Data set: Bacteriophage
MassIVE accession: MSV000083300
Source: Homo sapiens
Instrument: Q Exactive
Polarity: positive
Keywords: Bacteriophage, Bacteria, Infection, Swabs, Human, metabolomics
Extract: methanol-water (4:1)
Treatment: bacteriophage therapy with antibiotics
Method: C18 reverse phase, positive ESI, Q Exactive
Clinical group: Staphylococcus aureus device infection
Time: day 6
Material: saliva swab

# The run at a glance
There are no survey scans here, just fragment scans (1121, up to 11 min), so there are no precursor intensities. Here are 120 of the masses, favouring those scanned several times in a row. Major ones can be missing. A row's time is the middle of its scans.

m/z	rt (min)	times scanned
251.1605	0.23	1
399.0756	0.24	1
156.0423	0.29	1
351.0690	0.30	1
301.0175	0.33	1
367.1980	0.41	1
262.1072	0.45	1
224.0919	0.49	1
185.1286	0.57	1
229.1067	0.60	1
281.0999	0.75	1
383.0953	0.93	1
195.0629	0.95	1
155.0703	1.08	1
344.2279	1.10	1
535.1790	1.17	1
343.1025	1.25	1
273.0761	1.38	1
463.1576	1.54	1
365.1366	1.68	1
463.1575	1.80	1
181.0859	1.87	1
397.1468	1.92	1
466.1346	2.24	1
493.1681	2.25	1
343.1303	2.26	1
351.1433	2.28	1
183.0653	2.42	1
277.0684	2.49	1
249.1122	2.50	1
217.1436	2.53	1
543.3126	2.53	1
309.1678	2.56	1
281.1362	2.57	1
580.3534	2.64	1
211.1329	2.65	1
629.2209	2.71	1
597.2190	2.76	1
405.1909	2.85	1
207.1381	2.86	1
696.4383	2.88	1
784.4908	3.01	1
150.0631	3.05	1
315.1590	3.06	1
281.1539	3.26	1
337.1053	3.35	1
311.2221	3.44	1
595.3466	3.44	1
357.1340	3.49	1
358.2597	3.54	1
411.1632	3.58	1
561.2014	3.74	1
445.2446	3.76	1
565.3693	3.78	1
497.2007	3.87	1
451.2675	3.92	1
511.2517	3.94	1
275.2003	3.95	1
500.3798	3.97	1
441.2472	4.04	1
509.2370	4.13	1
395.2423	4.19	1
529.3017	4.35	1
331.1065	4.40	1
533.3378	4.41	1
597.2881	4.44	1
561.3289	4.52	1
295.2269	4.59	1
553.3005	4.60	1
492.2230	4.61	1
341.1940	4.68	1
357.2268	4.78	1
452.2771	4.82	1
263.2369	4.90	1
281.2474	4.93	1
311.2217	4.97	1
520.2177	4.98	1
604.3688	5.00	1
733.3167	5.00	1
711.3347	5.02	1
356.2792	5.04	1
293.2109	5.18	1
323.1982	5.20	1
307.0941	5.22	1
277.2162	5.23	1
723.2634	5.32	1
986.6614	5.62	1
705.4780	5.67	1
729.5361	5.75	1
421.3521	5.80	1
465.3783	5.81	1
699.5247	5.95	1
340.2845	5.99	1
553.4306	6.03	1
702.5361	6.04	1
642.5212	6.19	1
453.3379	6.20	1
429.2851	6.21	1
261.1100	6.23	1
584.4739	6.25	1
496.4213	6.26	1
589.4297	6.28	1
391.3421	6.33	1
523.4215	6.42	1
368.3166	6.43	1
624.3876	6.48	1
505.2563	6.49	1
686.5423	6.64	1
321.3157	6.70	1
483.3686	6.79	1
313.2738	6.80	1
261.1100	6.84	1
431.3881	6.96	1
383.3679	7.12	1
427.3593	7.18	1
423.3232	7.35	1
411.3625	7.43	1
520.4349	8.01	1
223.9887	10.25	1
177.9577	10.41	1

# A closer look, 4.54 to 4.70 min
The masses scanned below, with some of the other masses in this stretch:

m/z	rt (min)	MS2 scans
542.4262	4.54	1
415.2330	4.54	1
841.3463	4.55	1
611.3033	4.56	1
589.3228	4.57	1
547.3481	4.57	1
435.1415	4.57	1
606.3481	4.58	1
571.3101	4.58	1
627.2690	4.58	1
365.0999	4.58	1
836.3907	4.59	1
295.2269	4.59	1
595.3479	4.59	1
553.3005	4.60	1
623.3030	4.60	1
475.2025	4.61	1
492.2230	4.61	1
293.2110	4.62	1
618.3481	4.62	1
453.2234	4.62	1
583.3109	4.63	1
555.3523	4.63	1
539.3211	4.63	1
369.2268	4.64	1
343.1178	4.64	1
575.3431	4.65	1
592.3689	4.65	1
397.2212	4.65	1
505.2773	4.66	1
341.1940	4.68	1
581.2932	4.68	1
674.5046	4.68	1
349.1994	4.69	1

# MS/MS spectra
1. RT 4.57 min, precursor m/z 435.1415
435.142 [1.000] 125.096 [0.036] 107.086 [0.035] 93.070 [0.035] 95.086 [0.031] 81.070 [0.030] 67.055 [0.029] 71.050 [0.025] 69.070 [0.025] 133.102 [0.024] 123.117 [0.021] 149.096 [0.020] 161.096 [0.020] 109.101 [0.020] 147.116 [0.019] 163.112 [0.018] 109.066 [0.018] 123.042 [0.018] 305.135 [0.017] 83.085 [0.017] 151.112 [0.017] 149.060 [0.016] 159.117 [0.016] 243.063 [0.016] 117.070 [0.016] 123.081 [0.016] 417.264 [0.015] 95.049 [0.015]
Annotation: Tentative composition C23H24NaO7+. A better scan would help confirm this. (p = 0.79).
Assigned peaks:
  435.142 precursor
  243.063 C12H12NaO4+
  163.112 C11H15O+
  161.096 C11H13O+
  159.117 C12H15+
  151.112 C10H15O+
  149.096 C10H13O+
  149.060 C9H9O2+
  147.116 C11H15+
  133.102 C10H13+
  125.096 C8H13O+
  123.117 C9H15+
  123.081 C8H11O+
  123.042 C5H8NaO2+
  117.070 C9H9+
  109.101 C8H13+
  109.066 C7H9O+
  107.086 C8H11+
  95.086 C7H11+
  95.049 C6H7O+
  93.070 C7H9+
  83.085 C6H11+
  81.070 C6H9+
  71.050 C4H7O+
  69.070 C5H9+
  67.055 C5H7+

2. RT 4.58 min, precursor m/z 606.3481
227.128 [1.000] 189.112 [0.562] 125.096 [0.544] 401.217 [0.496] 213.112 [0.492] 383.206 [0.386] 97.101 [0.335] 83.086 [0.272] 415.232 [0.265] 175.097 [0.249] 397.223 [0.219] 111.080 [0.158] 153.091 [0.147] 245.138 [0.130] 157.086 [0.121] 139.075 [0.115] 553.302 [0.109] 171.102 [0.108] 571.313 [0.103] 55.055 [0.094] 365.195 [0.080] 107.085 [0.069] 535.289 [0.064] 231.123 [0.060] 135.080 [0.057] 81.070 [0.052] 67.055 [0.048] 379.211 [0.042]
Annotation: Tentative composition C29H52NO12+.
Assigned peaks:
  571.313 C29H47O11+ (loss of H2O + NH3)
  553.302 C29H45O10+ (loss of 2 H2O + NH3)
  535.289 C29H43O9+
  415.232 C21H35O8+
  401.217 C20H33O8+
  397.223 C21H33O7+
  383.206 C20H31O7+
  245.138 C12H21O5+
  231.123 C11H19O5+
  227.128 C12H19O4+
  213.112 C11H17O4+
  189.112 C9H17O4+
  175.097 C8H15O4+
  171.102 C9H15O3+
  157.086 C8H13O3+
  153.091 C9H13O2+
  139.075 C8H11O2+
  135.080 C9H11O+
  125.096 C8H13O+
  111.080 C7H11O+
  107.085 C8H11+
  97.101 C7H13+
  83.086 C6H11+
  81.070 C6H9+
  67.055 C5H7+
  55.055 C4H7+

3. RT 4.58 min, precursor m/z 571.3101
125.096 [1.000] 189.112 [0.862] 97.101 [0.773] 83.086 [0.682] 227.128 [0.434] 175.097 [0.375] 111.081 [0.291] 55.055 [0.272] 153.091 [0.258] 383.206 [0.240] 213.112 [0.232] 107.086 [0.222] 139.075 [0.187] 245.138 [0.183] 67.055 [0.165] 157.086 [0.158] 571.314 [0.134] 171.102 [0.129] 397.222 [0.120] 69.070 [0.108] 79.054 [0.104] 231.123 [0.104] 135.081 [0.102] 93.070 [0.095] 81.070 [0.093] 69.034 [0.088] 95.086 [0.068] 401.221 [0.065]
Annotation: C29H47O11+; most likely C29H46O11 as [M+H]+. No structure assigned. (p = 0.76).
Assigned peaks:
  571.314 precursor
  397.222 C21H33O7+
  383.206 C20H31O7+
  245.138 C12H21O5+
  231.123 C11H19O5+
  227.128 C12H19O4+
  213.112 C11H17O4+
  189.112 C9H17O4+
  175.097 C8H15O4+
  171.102 C9H15O3+
  157.086 C8H13O3+
  153.091 C9H13O2+
  139.075 C8H11O2+
  135.081 C9H11O+
  125.096 C8H13O+
  111.081 C7H11O+
  107.086 C8H11+
  97.101 C7H13+
  95.086 C7H11+
  93.070 C7H9+
  83.086 C6H11+
  81.070 C6H9+
  79.054 C6H7+
  69.070 C5H9+
  69.034 C4H5O+
  67.055 C5H7+
  55.055 C4H7+

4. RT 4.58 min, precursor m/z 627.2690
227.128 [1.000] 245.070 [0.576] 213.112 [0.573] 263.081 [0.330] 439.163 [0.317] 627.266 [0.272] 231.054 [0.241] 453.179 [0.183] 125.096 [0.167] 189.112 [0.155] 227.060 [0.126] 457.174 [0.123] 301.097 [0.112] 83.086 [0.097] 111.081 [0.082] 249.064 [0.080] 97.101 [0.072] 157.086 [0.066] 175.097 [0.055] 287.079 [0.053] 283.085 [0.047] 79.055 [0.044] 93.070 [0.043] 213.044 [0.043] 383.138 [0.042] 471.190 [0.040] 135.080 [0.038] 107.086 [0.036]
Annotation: By mass alone: 157.086 C8H13O3+, 125.096 C8H13O+, 111.081 C7H11O+, 97.101 C7H13+, 83.086 C6H11+.

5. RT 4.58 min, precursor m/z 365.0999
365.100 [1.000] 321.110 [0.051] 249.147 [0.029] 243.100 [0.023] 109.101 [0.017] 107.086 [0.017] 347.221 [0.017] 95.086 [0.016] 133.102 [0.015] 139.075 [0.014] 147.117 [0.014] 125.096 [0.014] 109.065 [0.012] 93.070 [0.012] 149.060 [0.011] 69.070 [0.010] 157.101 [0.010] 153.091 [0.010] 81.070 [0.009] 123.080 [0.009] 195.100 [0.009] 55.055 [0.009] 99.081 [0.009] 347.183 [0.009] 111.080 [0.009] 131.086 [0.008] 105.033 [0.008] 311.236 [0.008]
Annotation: Tentative composition C19H18NaO6+. (p = 0.61).
Assigned peaks:
  365.100 precursor
  321.110 C18H18NaO4+ (loss of CO2)
  157.101 C12H13+
  153.091 C9H13O2+
  149.060 C9H9O2+
  147.117 C11H15+
  139.075 C8H11O2+
  133.102 C10H13+
  131.086 C10H11+
  125.096 C8H13O+
  123.080 C8H11O+
  111.080 C7H11O+
  109.101 C8H13+
  109.065 C7H9O+
  107.086 C8H11+
  105.033 C7H5O+
  99.081 C6H11O+
  95.086 C7H11+
  93.070 C7H9+
  81.070 C6H9+
  69.070 C5H9+
  55.055 C4H7+

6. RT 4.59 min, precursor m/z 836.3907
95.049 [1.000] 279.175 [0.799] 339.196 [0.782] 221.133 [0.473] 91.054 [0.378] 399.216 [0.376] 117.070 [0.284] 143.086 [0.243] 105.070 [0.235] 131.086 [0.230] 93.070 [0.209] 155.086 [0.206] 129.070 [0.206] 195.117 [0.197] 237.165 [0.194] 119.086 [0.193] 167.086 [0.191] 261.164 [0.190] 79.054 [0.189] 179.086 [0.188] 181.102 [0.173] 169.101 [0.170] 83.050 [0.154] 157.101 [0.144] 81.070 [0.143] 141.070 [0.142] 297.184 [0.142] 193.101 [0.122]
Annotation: By mass alone: 169.101 C13H13+, 157.101 C12H13+, 155.086 C12H11+, 143.086 C11H11+, 141.070 C11H9+, 131.086 C10H11+, 129.070 C10H9+, 119.086 C9H11+, 117.070 C9H9+, 105.070 C8H9+, 95.049 C6H7O+, 93.070 C7H9+, 91.054 C7H7+, 83.050 C5H7O+, 81.070 C6H9+, 79.054 C6H7+.

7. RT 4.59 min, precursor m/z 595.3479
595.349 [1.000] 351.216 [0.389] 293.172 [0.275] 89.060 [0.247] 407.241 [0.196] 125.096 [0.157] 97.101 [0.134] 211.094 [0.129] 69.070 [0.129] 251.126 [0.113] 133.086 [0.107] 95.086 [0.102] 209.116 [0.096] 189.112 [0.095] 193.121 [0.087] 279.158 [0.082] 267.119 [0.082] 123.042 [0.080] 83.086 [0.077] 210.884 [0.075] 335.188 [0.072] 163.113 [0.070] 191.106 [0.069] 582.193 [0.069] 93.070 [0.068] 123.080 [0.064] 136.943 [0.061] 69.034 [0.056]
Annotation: Tentative composition C32H51O10+. A better scan would help confirm this.

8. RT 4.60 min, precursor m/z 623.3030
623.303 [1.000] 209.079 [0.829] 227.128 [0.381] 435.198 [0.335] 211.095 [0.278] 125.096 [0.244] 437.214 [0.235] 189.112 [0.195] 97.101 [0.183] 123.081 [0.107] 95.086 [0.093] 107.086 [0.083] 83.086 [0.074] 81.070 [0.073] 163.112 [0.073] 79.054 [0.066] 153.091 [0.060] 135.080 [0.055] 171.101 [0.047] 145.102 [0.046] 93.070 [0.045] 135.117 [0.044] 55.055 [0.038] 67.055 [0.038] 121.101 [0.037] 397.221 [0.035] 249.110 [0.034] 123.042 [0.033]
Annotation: Tentative composition C30H48NaO12+. (p = 0.58).
Assigned peaks:
  623.303 precursor
  437.214 C21H34NaO8+
  435.198 C21H32NaO8+
  397.221 C19H34NaO7+
  249.110 C12H18NaO4+
  227.128 C12H19O4+
  211.095 C9H16NaO4+
  209.079 C9H14NaO4+
  189.112 C9H17O4+
  171.101 C9H15O3+
  163.112 C11H15O+
  153.091 C9H13O2+
  145.102 C11H13+
  135.117 C10H15+
  135.080 C9H11O+
  125.096 C8H13O+
  123.081 C8H11O+
  123.042 C5H8NaO2+
  121.101 C9H13+
  107.086 C8H11+
  97.101 C7H13+
  95.086 C7H11+
  93.070 C7H9+
  83.086 C6H11+
  81.070 C6H9+
  79.054 C6H7+
  67.055 C5H7+
  55.055 C4H7+

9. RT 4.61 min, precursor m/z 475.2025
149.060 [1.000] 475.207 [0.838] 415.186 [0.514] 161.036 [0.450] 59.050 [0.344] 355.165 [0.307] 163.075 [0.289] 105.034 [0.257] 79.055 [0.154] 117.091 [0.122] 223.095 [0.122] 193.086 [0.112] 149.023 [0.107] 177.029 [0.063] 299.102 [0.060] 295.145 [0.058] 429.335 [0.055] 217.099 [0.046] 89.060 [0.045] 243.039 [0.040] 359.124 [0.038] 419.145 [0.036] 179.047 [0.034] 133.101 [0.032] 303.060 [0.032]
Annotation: By mass alone: 117.091 C6H13O2+, 79.055 C6H7+, 59.050 C3H7O+.

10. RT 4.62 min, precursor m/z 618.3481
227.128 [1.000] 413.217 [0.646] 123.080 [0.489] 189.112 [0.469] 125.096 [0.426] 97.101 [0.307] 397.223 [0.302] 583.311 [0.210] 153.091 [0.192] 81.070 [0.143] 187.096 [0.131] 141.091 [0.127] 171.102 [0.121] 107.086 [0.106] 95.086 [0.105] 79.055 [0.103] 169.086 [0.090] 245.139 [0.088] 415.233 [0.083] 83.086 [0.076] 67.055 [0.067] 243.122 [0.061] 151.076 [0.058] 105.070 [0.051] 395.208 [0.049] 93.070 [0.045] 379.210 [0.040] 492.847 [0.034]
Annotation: Tentative composition C30H52NO12+. Another ion of the same compound would help confirm this. (p = 0.69).
Assigned peaks:
  583.311 C30H47O11+ (loss of H2O + NH3)
  415.233 C21H35O8+
  413.217 C21H33O8+
  397.223 C21H33O7+
  395.208 C21H31O7+
  245.139 C12H21O5+
  243.122 C12H19O5+
  227.128 C12H19O4+
  189.112 C9H17O4+
  187.096 C9H15O4+
  171.102 C9H15O3+
  169.086 C9H13O3+
  153.091 C9H13O2+
  151.076 C9H11O2+
  141.091 C8H13O2+
  125.096 C8H13O+
  123.080 C8H11O+
  107.086 C8H11+
  105.070 C8H9+
  97.101 C7H13+
  95.086 C7H11+
  93.070 C7H9+
  83.086 C6H11+
  81.070 C6H9+
  79.055 C6H7+
  67.055 C5H7+

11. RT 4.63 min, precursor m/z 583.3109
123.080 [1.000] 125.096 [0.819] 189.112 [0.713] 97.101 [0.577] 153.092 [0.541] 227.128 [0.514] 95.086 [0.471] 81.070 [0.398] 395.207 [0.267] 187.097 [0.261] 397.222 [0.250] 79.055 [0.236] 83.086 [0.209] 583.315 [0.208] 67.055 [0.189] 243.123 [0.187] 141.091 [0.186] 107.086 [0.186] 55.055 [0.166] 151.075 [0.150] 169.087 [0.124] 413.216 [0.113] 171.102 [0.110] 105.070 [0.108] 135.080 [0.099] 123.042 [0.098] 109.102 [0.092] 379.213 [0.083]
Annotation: Tentative composition C30H47O11+. Another ion of the same compound would help confirm this. (p = 0.73).
Assigned peaks:
  583.315 precursor
  413.216 C21H33O8+
  397.222 C21H33O7+
  395.207 C21H31O7+
  379.213 C21H31O6+
  243.123 C12H19O5+
  227.128 C12H19O4+
  189.112 C9H17O4+
  187.097 C9H15O4+
  171.102 C9H15O3+
  169.087 C9H13O3+
  153.092 C9H13O2+
  151.075 C9H11O2+
  141.091 C8H13O2+
  135.080 C9H11O+
  125.096 C8H13O+
  123.080 C8H11O+
  109.102 C8H13+
  107.086 C8H11+
  105.070 C8H9+
  97.101 C7H13+
  95.086 C7H11+
  83.086 C6H11+
  81.070 C6H9+
  79.055 C6H7+
  67.055 C5H7+
  55.055 C4H7+

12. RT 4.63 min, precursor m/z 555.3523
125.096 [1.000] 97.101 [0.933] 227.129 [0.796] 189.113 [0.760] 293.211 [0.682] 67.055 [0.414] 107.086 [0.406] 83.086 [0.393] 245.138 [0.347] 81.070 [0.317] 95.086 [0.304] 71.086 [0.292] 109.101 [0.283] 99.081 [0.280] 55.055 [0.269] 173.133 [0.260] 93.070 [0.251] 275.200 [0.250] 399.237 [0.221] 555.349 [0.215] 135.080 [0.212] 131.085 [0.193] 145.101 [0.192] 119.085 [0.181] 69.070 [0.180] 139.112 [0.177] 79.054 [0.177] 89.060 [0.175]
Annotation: Tentative composition C30H51O9+. (p = 0.78).
Assigned peaks:
  555.349 precursor
  399.237 C21H35O7+
  293.211 C18H29O3+
  275.200 C18H27O2+
  245.138 C12H21O5+
  227.129 C12H19O4+
  189.113 C9H17O4+
  173.133 C13H17+
  145.101 C11H13+
  139.112 C9H15O+
  135.080 C9H11O+
  131.085 C10H11+
  125.096 C8H13O+
  119.085 C9H11+
  109.101 C8H13+
  107.086 C8H11+
  99.081 C6H11O+
  97.101 C7H13+
  95.086 C7H11+
  93.070 C7H9+
  89.060 C4H9O2+
  83.086 C6H11+
  81.070 C6H9+
  79.054 C6H7+
  71.086 C5H11+
  69.070 C5H9+
  67.055 C5H7+
  55.055 C4H7+

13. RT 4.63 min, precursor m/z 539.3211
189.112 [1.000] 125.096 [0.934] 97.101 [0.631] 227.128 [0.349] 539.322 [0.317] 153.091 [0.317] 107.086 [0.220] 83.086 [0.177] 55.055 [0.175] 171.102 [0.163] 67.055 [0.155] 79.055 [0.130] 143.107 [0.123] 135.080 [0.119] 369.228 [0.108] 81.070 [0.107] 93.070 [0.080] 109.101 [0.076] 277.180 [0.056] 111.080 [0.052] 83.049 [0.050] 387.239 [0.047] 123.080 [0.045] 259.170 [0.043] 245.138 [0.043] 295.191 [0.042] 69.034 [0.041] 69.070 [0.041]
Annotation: Tentative composition C29H47O9+. Another ion of the same compound would help confirm this. (p = 0.82).
Assigned peaks:
  539.322 precursor
  387.239 C20H35O7+
  369.228 C20H33O6+
  295.191 C17H27O4+
  277.180 C17H25O3+
  259.170 C17H23O2+
  245.138 C12H21O5+
  227.128 C12H19O4+
  189.112 C9H17O4+
  171.102 C9H15O3+
  153.091 C9H13O2+
  143.107 C8H15O2+
  135.080 C9H11O+
  125.096 C8H13O+
  123.080 C8H11O+
  111.080 C7H11O+
  109.101 C8H13+
  107.086 C8H11+
  97.101 C7H13+
  93.070 C7H9+
  83.086 C6H11+
  83.049 C5H7O+
  81.070 C6H9+
  79.055 C6H7+
  69.070 C5H9+
  69.034 C4H5O+
  67.055 C5H7+
  55.055 C4H7+

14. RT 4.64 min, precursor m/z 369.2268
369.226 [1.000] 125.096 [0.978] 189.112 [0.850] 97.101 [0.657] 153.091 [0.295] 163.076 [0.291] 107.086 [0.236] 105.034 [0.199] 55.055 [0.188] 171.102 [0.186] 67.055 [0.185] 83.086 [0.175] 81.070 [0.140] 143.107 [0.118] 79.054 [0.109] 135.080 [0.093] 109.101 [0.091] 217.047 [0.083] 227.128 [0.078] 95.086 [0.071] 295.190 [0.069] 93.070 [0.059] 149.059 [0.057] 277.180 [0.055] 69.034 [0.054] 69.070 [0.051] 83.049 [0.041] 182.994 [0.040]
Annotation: Composition C20H33O6+; not identified further. (p = 0.98).
Assigned peaks:
  369.226 precursor
  295.190 C17H27O4+ (loss of C3H6O2)
  277.180 C17H25O3+ (loss of C3H8O3)
  227.128 C12H19O4+
  189.112 C9H17O4+
  171.102 C9H15O3+
  163.076 C10H11O2+
  153.091 C9H13O2+
  149.059 C9H9O2+
  143.107 C8H15O2+
  135.080 C9H11O+
  125.096 C8H13O+
  109.101 C8H13+
  107.086 C8H11+
  105.034 C7H5O+
  97.101 C7H13+
  95.086 C7H11+
  93.070 C7H9+
  83.086 C6H11+
  83.049 C5H7O+
  81.070 C6H9+
  79.054 C6H7+
  69.070 C5H9+
  69.034 C4H5O+
  67.055 C5H7+
  55.055 C4H7+

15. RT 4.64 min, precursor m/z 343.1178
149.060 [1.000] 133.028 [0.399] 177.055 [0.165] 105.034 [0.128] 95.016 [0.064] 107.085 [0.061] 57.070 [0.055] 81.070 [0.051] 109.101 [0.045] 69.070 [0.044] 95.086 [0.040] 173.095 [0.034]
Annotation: Composition C19H19O6+; not identified further. (p = 0.99). Likely class: Benzene and substituted derivatives.
Assigned peaks:
  177.055 C10H9O3+
  149.060 C9H9O2+
  133.028 C8H5O2+
  109.101 C8H13+
  107.085 C8H11+
  105.034 C7H5O+
  81.070 C6H9+
  69.070 C5H9+
  57.070 C4H9+

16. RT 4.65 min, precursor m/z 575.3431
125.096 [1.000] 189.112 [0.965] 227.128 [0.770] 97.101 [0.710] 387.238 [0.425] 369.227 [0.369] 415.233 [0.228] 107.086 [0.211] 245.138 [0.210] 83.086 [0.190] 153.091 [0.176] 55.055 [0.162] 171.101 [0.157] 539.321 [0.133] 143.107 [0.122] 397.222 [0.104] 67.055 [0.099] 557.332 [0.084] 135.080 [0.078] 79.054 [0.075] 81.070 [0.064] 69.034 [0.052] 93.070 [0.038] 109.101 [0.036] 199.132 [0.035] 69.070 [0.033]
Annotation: Tentative composition C29H51O11+.
Assigned peaks:
  557.332 C29H49O10+ (loss of H2O)
  539.321 C29H47O9+ (loss of 2 H2O)
  415.233 C21H35O8+
  397.222 C21H33O7+
  387.238 C20H35O7+
  369.227 C20H33O6+
  245.138 C12H21O5+
  227.128 C12H19O4+
  189.112 C9H17O4+
  171.101 C9H15O3+
  153.091 C9H13O2+
  143.107 C8H15O2+
  135.080 C9H11O+
  125.096 C8H13O+
  107.086 C8H11+
  97.101 C7H13+
  83.086 C6H11+
  81.070 C6H9+
  79.054 C6H7+
  69.034 C4H5O+
  67.055 C5H7+
  55.055 C4H7+

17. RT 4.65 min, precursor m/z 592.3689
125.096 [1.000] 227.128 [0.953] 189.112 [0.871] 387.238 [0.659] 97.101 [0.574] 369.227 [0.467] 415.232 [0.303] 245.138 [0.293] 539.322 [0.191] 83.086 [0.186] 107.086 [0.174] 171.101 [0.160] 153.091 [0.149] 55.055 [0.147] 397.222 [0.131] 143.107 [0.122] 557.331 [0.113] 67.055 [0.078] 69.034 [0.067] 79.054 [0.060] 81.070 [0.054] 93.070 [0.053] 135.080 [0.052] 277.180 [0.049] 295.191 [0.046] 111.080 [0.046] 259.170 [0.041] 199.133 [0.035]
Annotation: C29H54NO11+; most likely C29H50O11 as [M+NH4]+. No structure assigned. (p = 1.00).
Assigned peaks:
  557.331 C29H49O10+ (loss of H2O + NH3)
  539.322 C29H47O9+ (loss of 2 H2O + NH3)
  415.232 C21H35O8+
  387.238 C20H35O7+
  369.227 C20H33O6+
  295.191 C17H27O4+
  277.180 C17H25O3+
  259.170 C17H23O2+
  245.138 C12H21O5+
  227.128 C12H19O4+
  189.112 C9H17O4+
  171.101 C9H15O3+
  153.091 C9H13O2+
  143.107 C8H15O2+
  135.080 C9H11O+
  125.096 C8H13O+
  111.080 C7H11O+
  107.086 C8H11+
  97.101 C7H13+
  93.070 C7H9+
  83.086 C6H11+
  81.070 C6H9+
  79.054 C6H7+
  69.034 C4H5O+
  67.055 C5H7+
  55.055 C4H7+

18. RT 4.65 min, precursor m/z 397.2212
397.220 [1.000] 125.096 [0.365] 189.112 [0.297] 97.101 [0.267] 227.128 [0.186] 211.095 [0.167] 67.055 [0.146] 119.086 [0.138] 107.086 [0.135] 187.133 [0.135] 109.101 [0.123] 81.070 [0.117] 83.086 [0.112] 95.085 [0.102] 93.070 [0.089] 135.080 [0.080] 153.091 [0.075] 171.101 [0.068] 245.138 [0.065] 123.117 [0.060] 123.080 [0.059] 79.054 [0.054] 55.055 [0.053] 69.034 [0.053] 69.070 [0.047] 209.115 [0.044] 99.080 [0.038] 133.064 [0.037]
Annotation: By mass alone: 135.080 C9H11O+, 125.096 C8H13O+, 123.117 C9H15+, 119.086 C9H11+, 109.101 C8H13+, 107.086 C8H11+, 99.080 C6H11O+, 97.101 C7H13+, 95.085 C7H11+, 93.070 C7H9+, 83.086 C6H11+, 81.070 C6H9+, 79.054 C6H7+, 69.070 C5H9+, 69.034 C4H5O+, 67.055 C5H7+, 55.055 C4H7+. Tentative formulas, best first: C21H33O7+ 0.29.

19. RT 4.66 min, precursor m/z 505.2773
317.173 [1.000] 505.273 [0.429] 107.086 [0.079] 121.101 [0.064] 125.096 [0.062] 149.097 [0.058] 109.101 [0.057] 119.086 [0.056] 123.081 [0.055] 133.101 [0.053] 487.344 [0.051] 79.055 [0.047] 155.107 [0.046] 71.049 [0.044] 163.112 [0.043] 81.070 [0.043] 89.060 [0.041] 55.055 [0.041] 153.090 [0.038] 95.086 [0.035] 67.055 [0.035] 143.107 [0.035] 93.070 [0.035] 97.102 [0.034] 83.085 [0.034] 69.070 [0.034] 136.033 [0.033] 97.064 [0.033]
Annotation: C26H42NaO8+; most likely C26H42O8 as [M+Na]+. No structure assigned. (p = 0.92).
Assigned peaks:
  505.273 precursor
  317.173 C17H26NaO4+
  163.112 C11H15O+
  155.107 C9H15O2+
  149.097 C10H13O+
  133.101 C10H13+
  125.096 C8H13O+
  123.081 C8H11O+
  121.101 C9H13+
  119.086 C9H11+
  109.101 C8H13+
  107.086 C8H11+
  89.060 C4H9O2+
  81.070 C6H9+
  79.055 C6H7+
  71.049 C4H7O+
  55.055 C4H7+

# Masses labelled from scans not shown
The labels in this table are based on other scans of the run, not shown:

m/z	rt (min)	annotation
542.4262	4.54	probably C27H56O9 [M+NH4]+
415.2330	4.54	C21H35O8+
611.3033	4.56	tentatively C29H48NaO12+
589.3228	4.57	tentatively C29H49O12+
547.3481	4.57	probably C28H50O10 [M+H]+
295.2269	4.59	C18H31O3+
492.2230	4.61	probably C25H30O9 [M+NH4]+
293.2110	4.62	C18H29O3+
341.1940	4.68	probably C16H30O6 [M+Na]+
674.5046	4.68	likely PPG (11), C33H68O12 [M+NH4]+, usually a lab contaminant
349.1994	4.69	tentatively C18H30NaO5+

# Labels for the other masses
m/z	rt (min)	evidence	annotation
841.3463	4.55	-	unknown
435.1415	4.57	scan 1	tentatively C23H24NaO7+
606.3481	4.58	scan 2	tentatively C29H52NO12+
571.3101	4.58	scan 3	probably C29H46O11 [M+H]+
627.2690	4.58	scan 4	unknown
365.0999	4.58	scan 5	tentatively C19H18NaO6+
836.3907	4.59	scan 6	unknown
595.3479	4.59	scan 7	tentatively C32H51O10+
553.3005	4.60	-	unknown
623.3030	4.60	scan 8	tentatively C30H48NaO12+
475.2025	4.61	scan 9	unknown
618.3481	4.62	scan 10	tentatively C30H52NO12+
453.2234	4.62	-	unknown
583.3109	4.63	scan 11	tentatively C30H47O11+
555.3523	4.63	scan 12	tentatively C30H51O9+
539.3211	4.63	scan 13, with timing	probably [M+H-2H2O]+ of the molecule that gives 592.3689 (C29H50O11)
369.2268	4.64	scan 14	C20H33O6+
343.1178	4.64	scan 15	C19H19O6+
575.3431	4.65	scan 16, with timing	probably [M+H]+ of the molecule that gives 592.3689 (C29H50O11)
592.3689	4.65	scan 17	probably C29H50O11 [M+NH4]+
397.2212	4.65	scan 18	unknown
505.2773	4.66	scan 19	probably C26H42O8 [M+Na]+
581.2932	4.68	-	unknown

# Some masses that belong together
- At 4.65 min, 3 masses probably come from one molecule, C29H50O11: 592.3689 [M+NH4]+, 575.3431 [M+H]+ and 539.3211 [M+H-2H2O]+.